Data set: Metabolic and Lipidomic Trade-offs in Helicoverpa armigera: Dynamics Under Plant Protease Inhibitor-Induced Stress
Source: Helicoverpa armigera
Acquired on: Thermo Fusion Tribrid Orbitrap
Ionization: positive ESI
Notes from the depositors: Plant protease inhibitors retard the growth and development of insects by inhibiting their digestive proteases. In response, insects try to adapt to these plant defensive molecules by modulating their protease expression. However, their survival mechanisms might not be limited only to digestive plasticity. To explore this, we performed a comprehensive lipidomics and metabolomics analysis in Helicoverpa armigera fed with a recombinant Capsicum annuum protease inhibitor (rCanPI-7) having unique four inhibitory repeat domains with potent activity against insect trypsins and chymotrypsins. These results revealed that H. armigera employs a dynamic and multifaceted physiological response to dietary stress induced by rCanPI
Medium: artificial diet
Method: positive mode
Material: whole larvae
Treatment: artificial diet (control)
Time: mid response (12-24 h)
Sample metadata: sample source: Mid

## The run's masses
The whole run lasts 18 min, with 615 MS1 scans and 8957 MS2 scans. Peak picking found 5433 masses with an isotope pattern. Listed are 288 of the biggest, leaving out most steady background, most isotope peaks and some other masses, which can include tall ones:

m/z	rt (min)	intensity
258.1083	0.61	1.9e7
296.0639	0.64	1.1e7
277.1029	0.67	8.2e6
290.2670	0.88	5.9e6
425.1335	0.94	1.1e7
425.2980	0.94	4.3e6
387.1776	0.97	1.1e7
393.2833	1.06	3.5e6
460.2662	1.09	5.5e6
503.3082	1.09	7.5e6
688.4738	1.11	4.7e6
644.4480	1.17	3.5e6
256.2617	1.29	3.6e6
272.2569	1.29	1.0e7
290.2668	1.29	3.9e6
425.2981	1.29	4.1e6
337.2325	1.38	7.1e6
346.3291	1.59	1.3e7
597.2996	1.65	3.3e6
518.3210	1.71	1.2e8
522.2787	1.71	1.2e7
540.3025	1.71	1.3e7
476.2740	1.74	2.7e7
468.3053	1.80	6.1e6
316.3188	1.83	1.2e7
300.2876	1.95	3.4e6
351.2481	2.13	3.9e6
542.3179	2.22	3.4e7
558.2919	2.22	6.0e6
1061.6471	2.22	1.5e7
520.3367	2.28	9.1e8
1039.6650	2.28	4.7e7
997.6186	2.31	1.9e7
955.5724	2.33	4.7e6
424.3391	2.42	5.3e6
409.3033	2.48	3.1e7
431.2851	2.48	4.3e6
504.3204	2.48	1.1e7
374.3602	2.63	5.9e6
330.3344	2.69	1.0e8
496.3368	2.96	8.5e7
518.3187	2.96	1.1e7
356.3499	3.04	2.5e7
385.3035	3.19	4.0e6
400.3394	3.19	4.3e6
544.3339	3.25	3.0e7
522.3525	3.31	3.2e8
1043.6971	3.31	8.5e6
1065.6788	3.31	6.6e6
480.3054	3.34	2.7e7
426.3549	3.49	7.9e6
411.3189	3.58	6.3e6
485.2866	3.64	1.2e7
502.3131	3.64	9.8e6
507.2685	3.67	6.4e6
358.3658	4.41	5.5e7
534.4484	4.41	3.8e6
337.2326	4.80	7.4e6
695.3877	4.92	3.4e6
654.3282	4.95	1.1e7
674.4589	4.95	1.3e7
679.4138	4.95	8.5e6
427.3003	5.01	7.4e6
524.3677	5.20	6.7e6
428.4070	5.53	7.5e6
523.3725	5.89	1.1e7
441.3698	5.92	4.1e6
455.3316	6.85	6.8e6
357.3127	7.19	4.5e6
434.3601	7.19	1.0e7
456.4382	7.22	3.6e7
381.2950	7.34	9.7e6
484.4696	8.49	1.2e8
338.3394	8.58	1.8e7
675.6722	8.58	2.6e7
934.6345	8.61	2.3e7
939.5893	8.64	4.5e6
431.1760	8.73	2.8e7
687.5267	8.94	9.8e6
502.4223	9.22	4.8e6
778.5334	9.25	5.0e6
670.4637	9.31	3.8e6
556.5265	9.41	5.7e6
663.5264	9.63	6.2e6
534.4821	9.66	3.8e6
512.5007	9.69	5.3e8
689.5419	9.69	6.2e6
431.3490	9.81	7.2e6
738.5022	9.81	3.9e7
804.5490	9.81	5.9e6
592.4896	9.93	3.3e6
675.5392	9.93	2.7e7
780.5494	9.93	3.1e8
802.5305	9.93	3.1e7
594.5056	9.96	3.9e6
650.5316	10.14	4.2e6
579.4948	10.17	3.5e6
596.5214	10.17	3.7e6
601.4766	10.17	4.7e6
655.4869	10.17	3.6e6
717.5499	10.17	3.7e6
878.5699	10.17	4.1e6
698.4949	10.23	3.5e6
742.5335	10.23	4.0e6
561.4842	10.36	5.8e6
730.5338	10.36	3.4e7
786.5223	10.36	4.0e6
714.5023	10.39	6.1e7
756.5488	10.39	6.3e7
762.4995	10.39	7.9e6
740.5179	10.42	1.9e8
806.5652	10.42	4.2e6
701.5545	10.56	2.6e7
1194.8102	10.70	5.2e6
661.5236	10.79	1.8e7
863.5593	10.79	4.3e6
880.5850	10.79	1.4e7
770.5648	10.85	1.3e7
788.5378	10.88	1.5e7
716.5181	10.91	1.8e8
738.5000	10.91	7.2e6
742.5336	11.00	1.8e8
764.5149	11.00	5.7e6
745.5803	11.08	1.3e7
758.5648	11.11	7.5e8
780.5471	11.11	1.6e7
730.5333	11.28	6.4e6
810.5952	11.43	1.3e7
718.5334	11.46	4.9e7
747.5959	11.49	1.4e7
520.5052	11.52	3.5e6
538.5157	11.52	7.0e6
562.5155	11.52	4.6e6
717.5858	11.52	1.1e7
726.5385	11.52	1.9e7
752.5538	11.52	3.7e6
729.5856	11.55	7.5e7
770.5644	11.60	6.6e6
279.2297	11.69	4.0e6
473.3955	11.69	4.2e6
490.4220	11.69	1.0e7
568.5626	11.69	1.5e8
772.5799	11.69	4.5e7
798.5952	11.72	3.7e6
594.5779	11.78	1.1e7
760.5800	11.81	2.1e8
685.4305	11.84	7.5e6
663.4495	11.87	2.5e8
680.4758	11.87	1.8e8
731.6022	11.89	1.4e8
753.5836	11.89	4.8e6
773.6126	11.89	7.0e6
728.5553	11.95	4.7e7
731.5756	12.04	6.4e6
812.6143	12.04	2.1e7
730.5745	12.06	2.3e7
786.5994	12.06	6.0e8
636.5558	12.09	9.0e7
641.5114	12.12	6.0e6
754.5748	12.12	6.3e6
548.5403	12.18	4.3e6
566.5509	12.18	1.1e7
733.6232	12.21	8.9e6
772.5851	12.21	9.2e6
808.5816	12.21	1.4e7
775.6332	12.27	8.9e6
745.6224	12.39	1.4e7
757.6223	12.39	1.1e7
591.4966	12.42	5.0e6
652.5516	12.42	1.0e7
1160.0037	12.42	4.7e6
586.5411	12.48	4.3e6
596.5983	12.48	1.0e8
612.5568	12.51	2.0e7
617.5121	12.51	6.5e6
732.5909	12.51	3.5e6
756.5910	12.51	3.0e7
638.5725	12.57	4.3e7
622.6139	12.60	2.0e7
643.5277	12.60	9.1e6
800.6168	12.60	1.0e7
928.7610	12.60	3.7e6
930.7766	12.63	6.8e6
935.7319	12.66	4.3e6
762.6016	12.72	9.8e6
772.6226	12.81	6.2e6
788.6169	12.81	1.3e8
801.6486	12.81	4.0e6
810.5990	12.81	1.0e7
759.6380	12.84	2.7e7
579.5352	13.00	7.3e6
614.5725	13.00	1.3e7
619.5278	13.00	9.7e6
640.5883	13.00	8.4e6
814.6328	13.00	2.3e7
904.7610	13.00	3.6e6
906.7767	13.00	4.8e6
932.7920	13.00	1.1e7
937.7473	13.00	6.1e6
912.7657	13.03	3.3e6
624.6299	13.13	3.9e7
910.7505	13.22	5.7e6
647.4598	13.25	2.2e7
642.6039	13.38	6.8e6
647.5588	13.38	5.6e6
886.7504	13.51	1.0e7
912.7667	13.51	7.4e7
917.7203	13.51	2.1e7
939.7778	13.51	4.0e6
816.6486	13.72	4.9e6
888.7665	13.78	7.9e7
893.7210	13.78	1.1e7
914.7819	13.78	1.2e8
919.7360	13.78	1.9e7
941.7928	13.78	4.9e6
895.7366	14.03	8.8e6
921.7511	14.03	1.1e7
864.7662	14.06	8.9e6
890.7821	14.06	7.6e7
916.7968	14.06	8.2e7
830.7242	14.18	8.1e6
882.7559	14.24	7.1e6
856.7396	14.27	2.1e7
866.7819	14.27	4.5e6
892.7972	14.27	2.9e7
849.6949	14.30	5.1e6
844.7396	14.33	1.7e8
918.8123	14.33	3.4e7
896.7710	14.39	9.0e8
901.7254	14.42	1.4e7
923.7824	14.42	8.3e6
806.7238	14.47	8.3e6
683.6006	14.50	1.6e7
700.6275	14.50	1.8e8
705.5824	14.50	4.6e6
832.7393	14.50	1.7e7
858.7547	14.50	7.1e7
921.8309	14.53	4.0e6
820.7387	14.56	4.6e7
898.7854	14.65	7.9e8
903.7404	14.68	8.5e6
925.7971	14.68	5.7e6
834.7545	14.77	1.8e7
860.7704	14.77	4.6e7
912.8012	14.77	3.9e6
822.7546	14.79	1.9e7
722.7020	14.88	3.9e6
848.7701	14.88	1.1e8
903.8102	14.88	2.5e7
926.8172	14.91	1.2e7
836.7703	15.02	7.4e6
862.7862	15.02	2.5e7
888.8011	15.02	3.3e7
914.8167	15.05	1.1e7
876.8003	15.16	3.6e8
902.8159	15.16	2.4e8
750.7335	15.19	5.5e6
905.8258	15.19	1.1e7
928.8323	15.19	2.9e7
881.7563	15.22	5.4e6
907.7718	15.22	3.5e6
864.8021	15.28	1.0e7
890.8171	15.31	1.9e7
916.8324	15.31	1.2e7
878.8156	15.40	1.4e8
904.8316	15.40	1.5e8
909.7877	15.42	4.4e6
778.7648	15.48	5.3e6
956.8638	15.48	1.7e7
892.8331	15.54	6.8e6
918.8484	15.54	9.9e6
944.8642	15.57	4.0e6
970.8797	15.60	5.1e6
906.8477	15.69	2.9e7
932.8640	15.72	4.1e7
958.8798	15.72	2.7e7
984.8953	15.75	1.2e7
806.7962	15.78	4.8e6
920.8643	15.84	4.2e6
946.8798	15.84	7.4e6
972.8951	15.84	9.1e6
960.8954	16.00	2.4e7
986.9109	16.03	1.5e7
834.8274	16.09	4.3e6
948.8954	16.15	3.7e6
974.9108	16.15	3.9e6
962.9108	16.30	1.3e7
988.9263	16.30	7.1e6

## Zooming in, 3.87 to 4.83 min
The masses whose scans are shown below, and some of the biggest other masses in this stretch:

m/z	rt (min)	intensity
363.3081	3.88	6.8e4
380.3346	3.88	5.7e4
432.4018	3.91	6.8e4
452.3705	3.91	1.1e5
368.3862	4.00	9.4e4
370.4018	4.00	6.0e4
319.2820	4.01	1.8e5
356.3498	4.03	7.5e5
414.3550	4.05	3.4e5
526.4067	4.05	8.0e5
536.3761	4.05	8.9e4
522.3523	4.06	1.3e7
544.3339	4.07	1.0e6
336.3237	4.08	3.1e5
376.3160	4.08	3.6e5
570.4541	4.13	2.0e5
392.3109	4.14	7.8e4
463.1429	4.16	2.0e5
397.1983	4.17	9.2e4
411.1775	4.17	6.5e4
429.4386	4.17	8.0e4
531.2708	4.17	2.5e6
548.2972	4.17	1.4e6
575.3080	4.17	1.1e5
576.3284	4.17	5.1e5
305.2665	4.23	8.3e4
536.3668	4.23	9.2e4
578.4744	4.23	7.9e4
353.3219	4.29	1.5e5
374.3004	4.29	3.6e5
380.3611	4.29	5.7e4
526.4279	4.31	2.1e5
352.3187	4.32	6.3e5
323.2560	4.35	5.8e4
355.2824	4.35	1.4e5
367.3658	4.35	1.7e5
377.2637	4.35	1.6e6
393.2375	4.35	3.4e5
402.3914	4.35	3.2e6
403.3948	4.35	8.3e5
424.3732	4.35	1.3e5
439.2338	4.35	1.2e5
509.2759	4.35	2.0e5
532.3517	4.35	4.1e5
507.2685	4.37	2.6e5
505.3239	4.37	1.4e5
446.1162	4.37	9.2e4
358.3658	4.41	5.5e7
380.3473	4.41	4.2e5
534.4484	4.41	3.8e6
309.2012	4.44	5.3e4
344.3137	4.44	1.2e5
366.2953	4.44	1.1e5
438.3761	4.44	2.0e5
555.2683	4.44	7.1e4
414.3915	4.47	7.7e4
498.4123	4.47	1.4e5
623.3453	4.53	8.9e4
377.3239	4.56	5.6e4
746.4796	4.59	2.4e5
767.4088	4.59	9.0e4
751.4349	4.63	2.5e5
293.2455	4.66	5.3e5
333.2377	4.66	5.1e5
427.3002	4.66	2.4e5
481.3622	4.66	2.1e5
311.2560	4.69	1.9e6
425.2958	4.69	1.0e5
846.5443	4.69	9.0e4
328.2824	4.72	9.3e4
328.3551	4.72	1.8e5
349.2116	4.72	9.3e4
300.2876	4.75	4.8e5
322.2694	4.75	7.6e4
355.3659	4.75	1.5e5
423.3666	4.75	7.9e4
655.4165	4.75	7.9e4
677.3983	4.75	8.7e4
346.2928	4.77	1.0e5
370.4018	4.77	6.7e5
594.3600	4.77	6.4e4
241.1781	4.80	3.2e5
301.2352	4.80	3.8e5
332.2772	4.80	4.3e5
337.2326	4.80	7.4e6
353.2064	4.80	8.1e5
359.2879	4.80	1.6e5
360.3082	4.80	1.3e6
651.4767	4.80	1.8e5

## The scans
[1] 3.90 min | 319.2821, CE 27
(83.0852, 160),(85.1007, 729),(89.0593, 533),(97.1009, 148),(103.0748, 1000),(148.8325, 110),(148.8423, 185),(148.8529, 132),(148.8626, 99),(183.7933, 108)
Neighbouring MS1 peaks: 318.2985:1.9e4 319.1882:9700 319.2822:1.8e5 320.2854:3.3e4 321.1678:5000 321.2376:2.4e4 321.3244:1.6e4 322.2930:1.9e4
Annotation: Likely formula C18H38O4 ([M+H]+, ion C18H39O4+). Class: Organooxygen compounds.
Peak assignments:
83.0852 C6H11+
85.1007 C6H13+
97.1009 C7H13+
103.0748 C5H11O2+
Candidates for C18H38O4 [M+H]+, with the chance of each:
1-[2-[2-(2-methoxyethoxy)ethoxy]ethoxy]undecane, CCCCCCCCCCCOCCOCCOCCOC, p=11%
something else, p=89%

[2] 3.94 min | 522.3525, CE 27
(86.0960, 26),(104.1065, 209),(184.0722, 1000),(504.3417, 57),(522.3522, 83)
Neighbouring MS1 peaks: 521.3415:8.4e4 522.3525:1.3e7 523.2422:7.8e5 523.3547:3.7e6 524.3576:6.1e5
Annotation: Fragments are those of a lysophosphatidylcholine. Mass fits LPC 18:1, C26H52NO7P, as [M+H]+.
Peak assignments:
104.1065 C5H14NO+
184.0722 C5H15NO4P+
504.3417 C26H51NO6P+
522.3522 precursor

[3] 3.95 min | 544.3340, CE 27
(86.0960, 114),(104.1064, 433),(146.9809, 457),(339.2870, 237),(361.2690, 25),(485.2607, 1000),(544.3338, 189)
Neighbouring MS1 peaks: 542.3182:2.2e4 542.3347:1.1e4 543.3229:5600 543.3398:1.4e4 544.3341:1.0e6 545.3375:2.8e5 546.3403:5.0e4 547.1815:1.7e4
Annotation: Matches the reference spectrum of LPC 18:1: C26H52NO7P, ion [M+Na]+. Compound class: lysophosphatidylcholine.
Peak assignments:
86.0960 C5H12N+
104.1064 C5H14NO+
146.9809 C2H5NaO4P+
485.2607 C23H43NaO7P+
544.3338 precursor

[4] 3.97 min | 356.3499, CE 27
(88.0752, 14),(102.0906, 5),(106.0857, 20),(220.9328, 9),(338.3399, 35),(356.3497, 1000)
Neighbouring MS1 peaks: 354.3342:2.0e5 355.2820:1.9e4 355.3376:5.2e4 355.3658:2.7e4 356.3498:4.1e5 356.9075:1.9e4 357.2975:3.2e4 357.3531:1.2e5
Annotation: Composition C22H46NO2+; not identified further.
Peak assignments:
338.3399 C22H44NO+
356.3497 precursor

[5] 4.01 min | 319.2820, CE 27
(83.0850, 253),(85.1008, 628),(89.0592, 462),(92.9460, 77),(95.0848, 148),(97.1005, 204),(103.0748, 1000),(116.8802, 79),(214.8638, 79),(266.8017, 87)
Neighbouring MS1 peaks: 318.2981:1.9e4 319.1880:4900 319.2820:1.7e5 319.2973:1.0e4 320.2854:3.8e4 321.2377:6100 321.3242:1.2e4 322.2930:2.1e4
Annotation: Likely formula C18H38O4 ([M+H]+, ion C18H39O4+). Class: Organooxygen compounds.
Peak assignments:
83.0850 C6H11+
85.1008 C6H13+
95.0848 C7H11+
97.1005 C7H13+
103.0748 C5H11O2+
Candidates for C18H38O4 [M+H]+, with the chance of each:
1-[2-[2-(2-methoxyethoxy)ethoxy]ethoxy]undecane, CCCCCCCCCCCOCCOCCOCCOC, p=11%
something else, p=89%

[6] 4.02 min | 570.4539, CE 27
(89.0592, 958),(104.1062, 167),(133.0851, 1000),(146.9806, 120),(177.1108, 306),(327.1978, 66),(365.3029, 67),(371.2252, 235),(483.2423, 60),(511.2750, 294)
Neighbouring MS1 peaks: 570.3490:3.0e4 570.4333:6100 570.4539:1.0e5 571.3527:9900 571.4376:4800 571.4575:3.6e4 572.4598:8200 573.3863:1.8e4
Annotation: Likely formula C29H60O9 ([M+NH4]+, ion C29H64NO9+). Class: Organooxygen compounds.
Peak assignments:
89.0592 C4H9O2+
133.0851 C6H13O3+
177.1108 C8H17O4+
327.1978 C14H31O8+
371.2252 C16H35O9+
Candidates for C29H60O9 [M+NH4]+, with the chance of each:
CCCCCCCCCCCC(C)OCCOCCOCCOCCOCCOCCOCCOCCO, p=26%
CCCCCCCCCCCCCOCCOCCOCCOCCOCCOCCOCCOCCO, p=14%
CCCCCCCCCCC(CC)OCCOCCOCCOCCOCCOCCOCCOCCO (in silico), p=4%
CCCCCCC(CCCCCC)OCCOCCOCCOCCOCCOCCOCCOCCO (in silico), p=3%
something else, p=53%

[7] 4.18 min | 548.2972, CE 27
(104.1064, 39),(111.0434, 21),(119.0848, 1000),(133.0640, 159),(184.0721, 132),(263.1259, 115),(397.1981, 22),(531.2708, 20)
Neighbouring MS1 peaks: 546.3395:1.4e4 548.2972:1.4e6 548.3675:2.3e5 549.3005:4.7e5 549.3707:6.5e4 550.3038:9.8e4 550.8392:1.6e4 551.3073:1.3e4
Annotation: Ion formula probably C24H48NNaO9P+. This ion alone may not settle the call.
Peak assignments:
119.0848 C9H11+
133.0640 C9H9O+

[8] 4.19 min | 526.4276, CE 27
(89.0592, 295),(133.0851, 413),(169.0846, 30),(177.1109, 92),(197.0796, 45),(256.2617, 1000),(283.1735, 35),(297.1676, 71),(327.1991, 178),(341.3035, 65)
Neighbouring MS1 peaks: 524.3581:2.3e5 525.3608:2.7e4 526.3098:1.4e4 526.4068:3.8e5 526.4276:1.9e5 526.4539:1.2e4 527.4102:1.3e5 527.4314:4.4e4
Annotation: Ion formula probably C27H60NO8+. Class: Organooxygen compounds. The spectrum may be mixed.
Peak assignments:
197.0796 C10H13O4+
256.2617 C16H34NO+
327.1991 C14H31O8+

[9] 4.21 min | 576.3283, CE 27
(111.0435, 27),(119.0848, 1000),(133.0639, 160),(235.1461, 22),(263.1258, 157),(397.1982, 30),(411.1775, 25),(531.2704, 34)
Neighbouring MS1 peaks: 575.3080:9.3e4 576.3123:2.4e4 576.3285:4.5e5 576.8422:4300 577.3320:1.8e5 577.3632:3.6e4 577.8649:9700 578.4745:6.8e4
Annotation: Ranked ion formulas (unconfirmed): C28H51NO9P+, score 0.24.

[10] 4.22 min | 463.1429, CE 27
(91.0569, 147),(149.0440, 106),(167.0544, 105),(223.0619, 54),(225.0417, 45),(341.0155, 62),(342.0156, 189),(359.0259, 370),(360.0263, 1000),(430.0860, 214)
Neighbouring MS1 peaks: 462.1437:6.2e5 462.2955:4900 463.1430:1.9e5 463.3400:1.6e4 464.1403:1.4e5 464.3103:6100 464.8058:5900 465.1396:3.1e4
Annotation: Reads as siloxane background ion. A better scan would help confirm this.

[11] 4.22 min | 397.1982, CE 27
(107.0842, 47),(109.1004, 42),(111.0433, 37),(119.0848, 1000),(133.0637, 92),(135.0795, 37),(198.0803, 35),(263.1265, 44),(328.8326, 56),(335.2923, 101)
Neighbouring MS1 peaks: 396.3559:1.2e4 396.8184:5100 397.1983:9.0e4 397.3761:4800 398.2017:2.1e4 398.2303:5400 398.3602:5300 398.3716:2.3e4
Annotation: Composition C24H29O5+; not identified further. A better scan would help confirm this.
Peak assignments:
107.0842 C8H11+
109.1004 C8H13+
119.0848 C9H11+
133.0637 C9H9O+
263.1265 C15H19O4+
Candidates for C24H30O6 [M+H-H2O]+, with the chance of each:
Dimethyldibenzylidene sorbitol, Cc1ccc(C2OC3COC(c4ccc(C)c(C)c4)OC3C(C(O)CO)O2)cc1C, p=17%
Cc1ccc(C)c(C2OC3COC(c4cc(C)ccc4C)OC3C(C(O)CO)O2)c1, p=6%
something else, p=77%

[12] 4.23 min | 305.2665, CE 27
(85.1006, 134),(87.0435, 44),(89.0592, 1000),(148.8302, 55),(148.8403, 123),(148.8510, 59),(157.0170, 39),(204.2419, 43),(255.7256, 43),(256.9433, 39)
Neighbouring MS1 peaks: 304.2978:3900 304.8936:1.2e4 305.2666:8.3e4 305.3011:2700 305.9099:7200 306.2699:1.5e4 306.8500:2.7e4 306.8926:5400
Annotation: Fragments with one fitting formula: 89.0592 C4H9O2+, 85.1006 C6H13+. Commonly read as 89.0592 (polyethylene glycol unit), though other structures fit. Ranked ion formulas (unconfirmed): C17H37O4+, score 0.17.

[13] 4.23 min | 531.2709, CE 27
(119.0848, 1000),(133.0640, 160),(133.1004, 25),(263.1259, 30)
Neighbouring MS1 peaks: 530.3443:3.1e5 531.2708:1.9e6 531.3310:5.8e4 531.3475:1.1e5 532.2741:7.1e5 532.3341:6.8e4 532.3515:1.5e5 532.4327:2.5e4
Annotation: Ranked ion formulas (unconfirmed): C33H39O6+, score 0.17.

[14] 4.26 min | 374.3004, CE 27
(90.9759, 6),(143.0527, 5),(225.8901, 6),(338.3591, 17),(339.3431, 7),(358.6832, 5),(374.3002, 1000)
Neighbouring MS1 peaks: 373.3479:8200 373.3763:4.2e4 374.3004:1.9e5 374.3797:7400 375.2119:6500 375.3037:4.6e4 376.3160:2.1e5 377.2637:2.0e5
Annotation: Composition C22H41NNaO2+; not identified further. This ion alone may not settle the call.

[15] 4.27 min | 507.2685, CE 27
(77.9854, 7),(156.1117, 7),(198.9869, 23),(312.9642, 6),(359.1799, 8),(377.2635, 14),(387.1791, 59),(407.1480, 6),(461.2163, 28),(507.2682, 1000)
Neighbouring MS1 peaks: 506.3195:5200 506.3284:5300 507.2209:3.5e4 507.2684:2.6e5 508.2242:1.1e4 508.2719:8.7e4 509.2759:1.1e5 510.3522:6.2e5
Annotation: Ion formula probably C29H40NaO6+. A better scan would help confirm this.

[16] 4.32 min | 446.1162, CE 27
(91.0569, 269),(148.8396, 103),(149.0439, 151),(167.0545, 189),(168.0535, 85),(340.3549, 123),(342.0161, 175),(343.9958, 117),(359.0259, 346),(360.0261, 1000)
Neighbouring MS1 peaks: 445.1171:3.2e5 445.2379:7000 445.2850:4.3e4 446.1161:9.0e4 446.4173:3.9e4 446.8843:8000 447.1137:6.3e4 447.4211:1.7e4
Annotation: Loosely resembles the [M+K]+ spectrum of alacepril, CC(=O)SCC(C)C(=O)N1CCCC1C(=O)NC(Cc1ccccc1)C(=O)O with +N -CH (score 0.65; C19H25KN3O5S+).

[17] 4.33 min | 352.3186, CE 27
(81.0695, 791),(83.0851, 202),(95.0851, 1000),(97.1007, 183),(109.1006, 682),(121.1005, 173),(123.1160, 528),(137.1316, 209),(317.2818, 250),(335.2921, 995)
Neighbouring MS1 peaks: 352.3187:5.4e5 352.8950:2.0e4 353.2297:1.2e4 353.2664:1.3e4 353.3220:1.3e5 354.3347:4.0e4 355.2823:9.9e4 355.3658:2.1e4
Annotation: Tentatively the lipid FA 22:3 (C22H38O2, [M+NH4]+).
Peak assignments:
81.0695 C6H9+
83.0851 C6H11+
95.0851 C7H11+
97.1007 C7H13+
109.1006 C8H13+
121.1005 C9H13+
123.1160 C9H15+
137.1316 C10H17+
317.2818 C22H37O+
335.2921 C22H39O2+

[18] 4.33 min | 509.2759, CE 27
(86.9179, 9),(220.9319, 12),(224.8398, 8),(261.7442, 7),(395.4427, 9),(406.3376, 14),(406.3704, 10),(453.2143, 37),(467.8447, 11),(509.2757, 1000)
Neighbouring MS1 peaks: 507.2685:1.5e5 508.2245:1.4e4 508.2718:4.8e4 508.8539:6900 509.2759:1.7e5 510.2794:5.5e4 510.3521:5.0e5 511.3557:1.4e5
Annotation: Ion formula probably C29H40NaO6+. What was isolated is the M+2 isotope of that ion.

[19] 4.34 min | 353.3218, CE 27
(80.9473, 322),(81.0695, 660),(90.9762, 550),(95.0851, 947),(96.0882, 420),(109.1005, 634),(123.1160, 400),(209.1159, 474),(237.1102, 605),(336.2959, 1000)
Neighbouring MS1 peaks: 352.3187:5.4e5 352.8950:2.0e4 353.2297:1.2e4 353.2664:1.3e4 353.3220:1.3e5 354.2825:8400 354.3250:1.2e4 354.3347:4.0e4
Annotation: Composition C22H42NO2+; not identified further. What was isolated is the M+1 isotope of that ion.

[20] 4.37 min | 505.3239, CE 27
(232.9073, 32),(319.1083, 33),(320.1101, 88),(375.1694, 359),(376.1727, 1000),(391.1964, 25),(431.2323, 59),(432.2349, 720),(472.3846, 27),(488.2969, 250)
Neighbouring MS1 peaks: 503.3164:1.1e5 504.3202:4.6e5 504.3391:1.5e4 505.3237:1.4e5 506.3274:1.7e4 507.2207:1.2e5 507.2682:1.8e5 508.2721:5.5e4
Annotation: Neutral losses: NH3 to 488.2969. Ranked ion formulas (unconfirmed): C28H45N2O6+, score 0.45.

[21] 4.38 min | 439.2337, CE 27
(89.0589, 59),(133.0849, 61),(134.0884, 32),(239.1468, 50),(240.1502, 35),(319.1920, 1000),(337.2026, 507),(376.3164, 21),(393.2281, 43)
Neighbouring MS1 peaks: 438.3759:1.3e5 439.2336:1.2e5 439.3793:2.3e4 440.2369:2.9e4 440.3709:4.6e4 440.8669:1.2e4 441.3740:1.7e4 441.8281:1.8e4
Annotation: Ranked ion formulas (unconfirmed): C23H35O8+, score 0.55; C24H31N4O4+, score 0.32. Top candidate: [M+H]+ of C23H34O8. Assuming C23H35O8+: fragment formulas: 393.2281 C22H33O6+, 337.2026 C19H29O5+, 319.1920 C19H27O4+, 239.1468 C10H23O6+, 133.0849 C6H13O3+, 89.0589 C4H9O2+.

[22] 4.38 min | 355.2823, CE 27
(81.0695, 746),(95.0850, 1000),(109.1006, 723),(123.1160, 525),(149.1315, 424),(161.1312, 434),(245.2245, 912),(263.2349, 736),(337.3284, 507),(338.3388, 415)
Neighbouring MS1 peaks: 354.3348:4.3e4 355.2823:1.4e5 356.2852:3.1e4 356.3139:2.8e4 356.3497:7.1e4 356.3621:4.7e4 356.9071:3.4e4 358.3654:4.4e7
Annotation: Likely formula C21H38O4 ([M+H]+, ion C21H39O4+). A better scan would help confirm this.
Peak assignments:
81.0695 C6H9+
95.0850 C7H11+
109.1006 C8H13+
123.1160 C9H15+
149.1315 C11H17+
161.1312 C12H17+
245.2245 C18H29+
263.2349 C18H31O+

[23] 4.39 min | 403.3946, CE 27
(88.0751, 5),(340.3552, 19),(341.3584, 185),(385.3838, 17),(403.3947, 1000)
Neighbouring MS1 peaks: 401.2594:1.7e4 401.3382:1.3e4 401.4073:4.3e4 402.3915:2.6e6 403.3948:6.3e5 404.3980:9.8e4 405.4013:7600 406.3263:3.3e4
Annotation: Composition C24H52NO3+; not identified further. What was isolated is the M+1 isotope of that ion.

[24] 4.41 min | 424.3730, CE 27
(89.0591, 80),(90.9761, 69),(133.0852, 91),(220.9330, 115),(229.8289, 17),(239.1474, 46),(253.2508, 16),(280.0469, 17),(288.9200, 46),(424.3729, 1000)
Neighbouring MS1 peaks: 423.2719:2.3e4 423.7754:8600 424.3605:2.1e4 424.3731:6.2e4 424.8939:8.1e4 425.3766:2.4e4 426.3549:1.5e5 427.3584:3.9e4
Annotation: Composition C24H51NNaO3+; not identified further. This ion alone may not settle the call. The spectrum may be mixed.

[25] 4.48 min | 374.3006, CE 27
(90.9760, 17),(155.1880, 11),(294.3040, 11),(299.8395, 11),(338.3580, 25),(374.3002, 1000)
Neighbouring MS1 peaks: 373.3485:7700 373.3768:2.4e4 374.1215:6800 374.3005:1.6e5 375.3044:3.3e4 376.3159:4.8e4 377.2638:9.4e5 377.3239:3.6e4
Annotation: Composition C22H41NNaO2+; not identified further. This ion alone may not settle the call.

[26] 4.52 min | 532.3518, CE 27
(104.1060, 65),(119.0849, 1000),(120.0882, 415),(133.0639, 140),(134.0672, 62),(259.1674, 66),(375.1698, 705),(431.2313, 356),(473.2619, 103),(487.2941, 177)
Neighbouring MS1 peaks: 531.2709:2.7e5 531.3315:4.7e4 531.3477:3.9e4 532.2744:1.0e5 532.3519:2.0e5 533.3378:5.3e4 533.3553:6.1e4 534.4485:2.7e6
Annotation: Ion formula probably C31H48NO6+. What was isolated is the M+2 isotope of that ion.

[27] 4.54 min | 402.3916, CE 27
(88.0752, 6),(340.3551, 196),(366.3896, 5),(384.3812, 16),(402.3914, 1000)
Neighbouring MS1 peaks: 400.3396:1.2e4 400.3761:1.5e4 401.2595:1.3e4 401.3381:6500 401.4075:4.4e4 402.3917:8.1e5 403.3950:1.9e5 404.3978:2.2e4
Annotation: [M+H]+ of C24H51NO3; a weak lead is 2-[2-(2-hydroxyethoxy)ethyl-octadecylamino]ethanol, CCCCCCCCCCCCCCCCCCN(CCO)CCOCCO or something close to it. Class: Organonitrogen compounds.
Peak assignments:
340.3551 C22H46NO+
384.3812 C24H50NO2+
402.3914 precursor

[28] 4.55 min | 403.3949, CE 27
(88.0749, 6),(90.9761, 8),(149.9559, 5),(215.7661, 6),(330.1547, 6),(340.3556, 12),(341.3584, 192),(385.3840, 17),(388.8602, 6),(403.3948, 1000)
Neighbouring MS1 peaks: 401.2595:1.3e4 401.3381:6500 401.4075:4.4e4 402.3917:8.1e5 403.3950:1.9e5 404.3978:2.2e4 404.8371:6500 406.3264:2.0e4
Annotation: Ion formula probably C24H52NO3+. What was isolated is the M+1 isotope of that ion.

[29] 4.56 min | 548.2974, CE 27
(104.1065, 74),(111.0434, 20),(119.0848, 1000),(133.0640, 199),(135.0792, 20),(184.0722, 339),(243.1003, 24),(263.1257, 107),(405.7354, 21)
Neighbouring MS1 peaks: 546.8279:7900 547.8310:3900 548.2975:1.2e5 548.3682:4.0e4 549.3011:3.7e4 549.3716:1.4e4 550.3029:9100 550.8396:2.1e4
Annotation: Ion formula probably C24H48NNaO9P+. This ion alone may not settle the call.
Peak assignments:
104.1065 C5H14NO+
119.0848 C9H11+
133.0640 C9H9O+

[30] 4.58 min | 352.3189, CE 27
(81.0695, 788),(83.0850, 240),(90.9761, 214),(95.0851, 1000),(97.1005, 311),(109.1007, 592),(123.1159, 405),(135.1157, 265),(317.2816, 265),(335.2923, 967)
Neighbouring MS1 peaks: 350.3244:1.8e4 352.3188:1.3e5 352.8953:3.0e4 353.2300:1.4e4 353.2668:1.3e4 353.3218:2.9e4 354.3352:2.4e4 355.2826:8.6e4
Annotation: Tentatively the lipid FA 22:3 (C22H38O2, [M+NH4]+).
Peak assignments:
81.0695 C6H9+
83.0850 C6H11+
95.0851 C7H11+
97.1005 C7H13+
109.1007 C8H13+
123.1159 C9H15+
135.1157 C10H15+
317.2816 C22H37O+
335.2923 C22H39O2+

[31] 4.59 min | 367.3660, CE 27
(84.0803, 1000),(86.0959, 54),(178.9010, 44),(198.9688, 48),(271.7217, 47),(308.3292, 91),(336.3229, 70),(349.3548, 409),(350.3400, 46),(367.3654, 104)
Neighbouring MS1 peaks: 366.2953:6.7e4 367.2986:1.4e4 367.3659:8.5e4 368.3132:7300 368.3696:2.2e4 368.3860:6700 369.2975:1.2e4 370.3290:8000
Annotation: Composition C23H47N2O+; not identified further.
Peak assignments:
84.0803 C5H10N+
86.0959 C5H12N+
308.3292 C21H42N+
336.3229 C22H42NO+
349.3548 C23H45N2+
350.3400 C23H44NO+
367.3654 precursor

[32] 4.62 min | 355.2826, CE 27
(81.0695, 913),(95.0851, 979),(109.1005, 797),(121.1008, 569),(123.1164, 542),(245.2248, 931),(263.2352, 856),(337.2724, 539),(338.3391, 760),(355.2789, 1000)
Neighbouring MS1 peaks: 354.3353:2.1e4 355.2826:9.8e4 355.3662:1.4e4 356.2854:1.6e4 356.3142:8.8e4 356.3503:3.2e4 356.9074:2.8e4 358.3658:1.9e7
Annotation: Tentative: MG 18:2 (C21H38O4, [M+H]+). Belongs to monoacylglycerol.
Peak assignments:
81.0695 C6H9+
95.0851 C7H11+
109.1005 C8H13+
121.1008 C9H13+
123.1164 C9H15+
245.2248 C18H29+
263.2352 C18H31O+
337.2724 C21H37O3+
355.2789 precursor

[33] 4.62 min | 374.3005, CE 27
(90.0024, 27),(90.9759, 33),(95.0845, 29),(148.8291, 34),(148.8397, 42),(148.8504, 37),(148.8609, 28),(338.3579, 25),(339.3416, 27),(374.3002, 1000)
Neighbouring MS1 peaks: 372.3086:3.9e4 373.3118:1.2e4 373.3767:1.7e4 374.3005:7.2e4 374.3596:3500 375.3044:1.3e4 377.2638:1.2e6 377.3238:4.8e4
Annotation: Composition C22H41NNaO2+; not identified further. This ion alone may not settle the call.

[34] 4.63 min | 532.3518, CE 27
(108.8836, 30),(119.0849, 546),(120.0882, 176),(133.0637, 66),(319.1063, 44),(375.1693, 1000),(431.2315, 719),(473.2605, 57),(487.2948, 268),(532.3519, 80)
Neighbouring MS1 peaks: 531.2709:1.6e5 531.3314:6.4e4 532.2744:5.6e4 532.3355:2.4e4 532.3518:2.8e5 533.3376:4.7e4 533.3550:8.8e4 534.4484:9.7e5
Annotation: Ion formula probably C31H48NO6+. What was isolated is the M+2 isotope of that ion.

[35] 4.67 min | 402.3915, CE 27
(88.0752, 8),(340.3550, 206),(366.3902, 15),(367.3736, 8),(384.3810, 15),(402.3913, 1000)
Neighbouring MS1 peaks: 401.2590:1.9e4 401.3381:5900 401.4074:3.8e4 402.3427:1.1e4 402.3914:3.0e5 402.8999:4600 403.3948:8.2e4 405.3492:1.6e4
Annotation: Likely formula C24H51NO3 ([M+H]+, ion C24H52NO3+). Class: Organonitrogen compounds.
Peak assignments:
88.0752 C4H10NO+
340.3550 C22H46NO+
384.3810 C24H50NO2+
402.3913 precursor
Candidates for C24H51NO3 [M+H]+, with the chance of each:
2-[2-(2-hydroxyethoxy)ethyl-octadecylamino]ethanol, CCCCCCCCCCCCCCCCCCN(CCO)CCOCCO, p=49%
something else, p=51%

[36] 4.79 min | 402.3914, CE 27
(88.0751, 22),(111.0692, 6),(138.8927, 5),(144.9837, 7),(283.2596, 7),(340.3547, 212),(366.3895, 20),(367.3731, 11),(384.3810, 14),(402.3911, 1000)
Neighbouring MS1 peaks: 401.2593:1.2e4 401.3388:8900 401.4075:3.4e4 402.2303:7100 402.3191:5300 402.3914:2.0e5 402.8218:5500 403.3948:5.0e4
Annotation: Likely formula C24H51NO3 ([M+H]+, ion C24H52NO3+).
Peak assignments:
88.0751 C4H10NO+
340.3547 C22H46NO+
384.3810 C24H50NO2+
402.3911 precursor
Candidates for C24H51NO3 [M+H]+, with the chance of each:
2-[2-(2-hydroxyethoxy)ethyl-octadecylamino]ethanol, CCCCCCCCCCCCCCCCCCN(CCO)CCOCCO, p=49%
something else, p=51%

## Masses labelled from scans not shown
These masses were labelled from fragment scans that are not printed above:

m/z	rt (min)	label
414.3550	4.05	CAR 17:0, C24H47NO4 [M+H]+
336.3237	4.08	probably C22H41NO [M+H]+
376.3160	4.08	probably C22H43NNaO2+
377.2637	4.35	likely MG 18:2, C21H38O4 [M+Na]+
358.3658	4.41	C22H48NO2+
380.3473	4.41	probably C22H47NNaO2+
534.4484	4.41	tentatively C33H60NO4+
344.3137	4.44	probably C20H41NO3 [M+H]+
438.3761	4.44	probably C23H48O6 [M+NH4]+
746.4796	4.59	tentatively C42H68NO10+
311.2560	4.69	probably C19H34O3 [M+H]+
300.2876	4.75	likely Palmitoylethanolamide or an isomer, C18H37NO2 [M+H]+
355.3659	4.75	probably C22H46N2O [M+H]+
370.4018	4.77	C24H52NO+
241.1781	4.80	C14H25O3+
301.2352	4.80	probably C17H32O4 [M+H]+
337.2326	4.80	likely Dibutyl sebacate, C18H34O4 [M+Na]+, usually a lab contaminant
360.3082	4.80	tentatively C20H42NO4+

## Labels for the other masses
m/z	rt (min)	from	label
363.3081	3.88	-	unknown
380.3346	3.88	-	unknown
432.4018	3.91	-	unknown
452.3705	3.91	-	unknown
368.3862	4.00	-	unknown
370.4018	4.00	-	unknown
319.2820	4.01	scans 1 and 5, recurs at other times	probably C18H38O4 [M+H]+ (perhaps background, or a peak's tail)
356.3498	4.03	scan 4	C22H46NO2+
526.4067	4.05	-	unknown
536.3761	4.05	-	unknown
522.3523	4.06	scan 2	LPC 18:1, C26H52NO7P [M+H]+
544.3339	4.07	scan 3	putatively LPC 18:1, C26H52NO7P [M+Na]+
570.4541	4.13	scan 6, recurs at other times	probably C29H60O9 [M+NH4]+ (perhaps background, or a peak's tail)
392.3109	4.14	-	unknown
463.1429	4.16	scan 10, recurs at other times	probably a siloxane background ion (perhaps background, or a peak's tail)
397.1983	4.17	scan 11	probably C24H29O5+
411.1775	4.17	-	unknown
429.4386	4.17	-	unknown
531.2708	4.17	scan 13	unknown
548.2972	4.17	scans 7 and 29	tentatively C24H48NNaO9P+
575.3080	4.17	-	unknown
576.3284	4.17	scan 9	unknown
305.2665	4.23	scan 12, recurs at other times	unknown (perhaps background, or a peak's tail)
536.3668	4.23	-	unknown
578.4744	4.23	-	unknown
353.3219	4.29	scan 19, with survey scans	probably an isotope peak of 352.3187
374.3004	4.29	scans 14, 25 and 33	probably C22H41NNaO2+
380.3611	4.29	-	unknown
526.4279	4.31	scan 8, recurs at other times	tentatively C27H60NO8+ (the spectrum may be mixed) (perhaps background, or a peak's tail)
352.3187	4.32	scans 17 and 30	tentatively FA 22:3, C22H38O2 [M+NH4]+
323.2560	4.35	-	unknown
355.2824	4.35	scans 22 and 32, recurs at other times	tentatively MG 18:2 or an isomer, C21H38O4 [M+H]+ (perhaps background, or a peak's tail)
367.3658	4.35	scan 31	C23H47N2O+
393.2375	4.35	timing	probably [M+K]+ of the molecule that gives 377.2637 (likely MG 18:2)
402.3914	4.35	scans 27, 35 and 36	tentatively 2-[2-(2-hydroxyethoxy)ethyl-octadecylamino]ethanol or an isomer, C24H51NO3 [M+H]+, usually a lab contaminant
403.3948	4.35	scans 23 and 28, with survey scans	probably an isotope peak of 402.3914
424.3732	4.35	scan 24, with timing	probably [M+Na]+ of the molecule that gives 402.3914 (C24H51NO3), usually a lab contaminant
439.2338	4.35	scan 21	unknown
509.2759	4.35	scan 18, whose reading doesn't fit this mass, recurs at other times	unknown (perhaps background, or a peak's tail)
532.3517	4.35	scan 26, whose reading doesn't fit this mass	unknown
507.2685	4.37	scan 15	tentatively C29H40NaO6+
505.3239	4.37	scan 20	unknown
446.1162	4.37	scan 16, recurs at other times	unknown (perhaps background, or a peak's tail)
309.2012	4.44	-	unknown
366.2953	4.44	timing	probably [M+Na]+ of the molecule that gives 344.3137 (C20H41NO3)
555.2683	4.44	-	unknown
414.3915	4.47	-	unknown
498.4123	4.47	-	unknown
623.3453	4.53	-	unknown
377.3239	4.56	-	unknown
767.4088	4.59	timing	probably [M+K]+ of the molecule that gives 746.4796 (tentatively C42H64O10)
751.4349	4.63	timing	probably [M+Na]+ of the molecule that gives 746.4796 (tentatively C42H64O10)
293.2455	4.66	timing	probably [M+H-H2O]+ of the molecule that gives 311.2560 (C19H34O3)
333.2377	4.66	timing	probably [M+Na]+ of the molecule that gives 311.2560 (C19H34O3)
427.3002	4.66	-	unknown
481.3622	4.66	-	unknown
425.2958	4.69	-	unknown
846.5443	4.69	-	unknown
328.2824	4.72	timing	probably [M+NH4]+ of the molecule that gives 311.2560 (C19H34O3)
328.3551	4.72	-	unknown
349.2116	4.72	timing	probably [M+K]+ of the molecule that gives 311.2560 (C19H34O3)
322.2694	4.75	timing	probably [M+Na]+ of the molecule that gives 300.2876 (likely Palmitoylethanolamide or an isomer)
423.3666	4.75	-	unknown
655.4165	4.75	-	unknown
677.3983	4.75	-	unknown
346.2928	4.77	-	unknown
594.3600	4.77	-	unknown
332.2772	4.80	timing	probably [M+NH4]+ of the molecule that gives 337.2326 (likely Dibutyl sebacate), usually a lab contaminant
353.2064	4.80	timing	probably [M+K]+ of the molecule that gives 337.2326 (likely Dibutyl sebacate), usually a lab contaminant
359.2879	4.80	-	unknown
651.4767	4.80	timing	probably [2M+Na]+ of the molecule that gives 337.2326 (likely Dibutyl sebacate), usually a lab contaminant

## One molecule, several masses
- At 4.35 min, 2 masses probably come from one molecule, likely MG 18:2 (C21H38O4): 377.2637 [M+Na]+ and 393.2375 [M+K]+.
- At 4.35 min, 2 masses probably come from one molecule, tentatively 2-[2-(2-hydroxyethoxy)ethyl-octadecylamino]ethanol or an isomer (C24H51NO3), usually a lab contaminant: 402.3914 [M+H]+ and 424.3732 [M+Na]+.
- At 4.44 min, 2 masses probably come from one molecule, C20H41NO3: 344.3137 [M+H]+ and 366.2953 [M+Na]+.
- At 4.59 min, 3 masses probably come from one molecule, C42H64O10: 746.4796 [M+NH4]+, 751.4349 [M+Na]+ and 767.4088 [M+K]+.
- At 4.69 min, 5 masses probably come from one molecule, C19H34O3: 311.2560 [M+H]+, 333.2377 [M+Na]+, 328.2824 [M+NH4]+, 349.2116 [M+K]+ and 293.2455 [M+H-H2O]+.
- At 4.75 min, 2 masses probably come from one molecule, likely Palmitoylethanolamide or an isomer (C18H37NO2): 300.2876 [M+H]+ and 322.2694 [M+Na]+.
- At 4.80 min, 4 masses probably come from one molecule, likely Dibutyl sebacate (C18H34O4), usually a lab contaminant: 337.2326 [M+Na]+, 332.2772 [M+NH4]+, 353.2064 [M+K]+ and 651.4767 [2M+Na]+.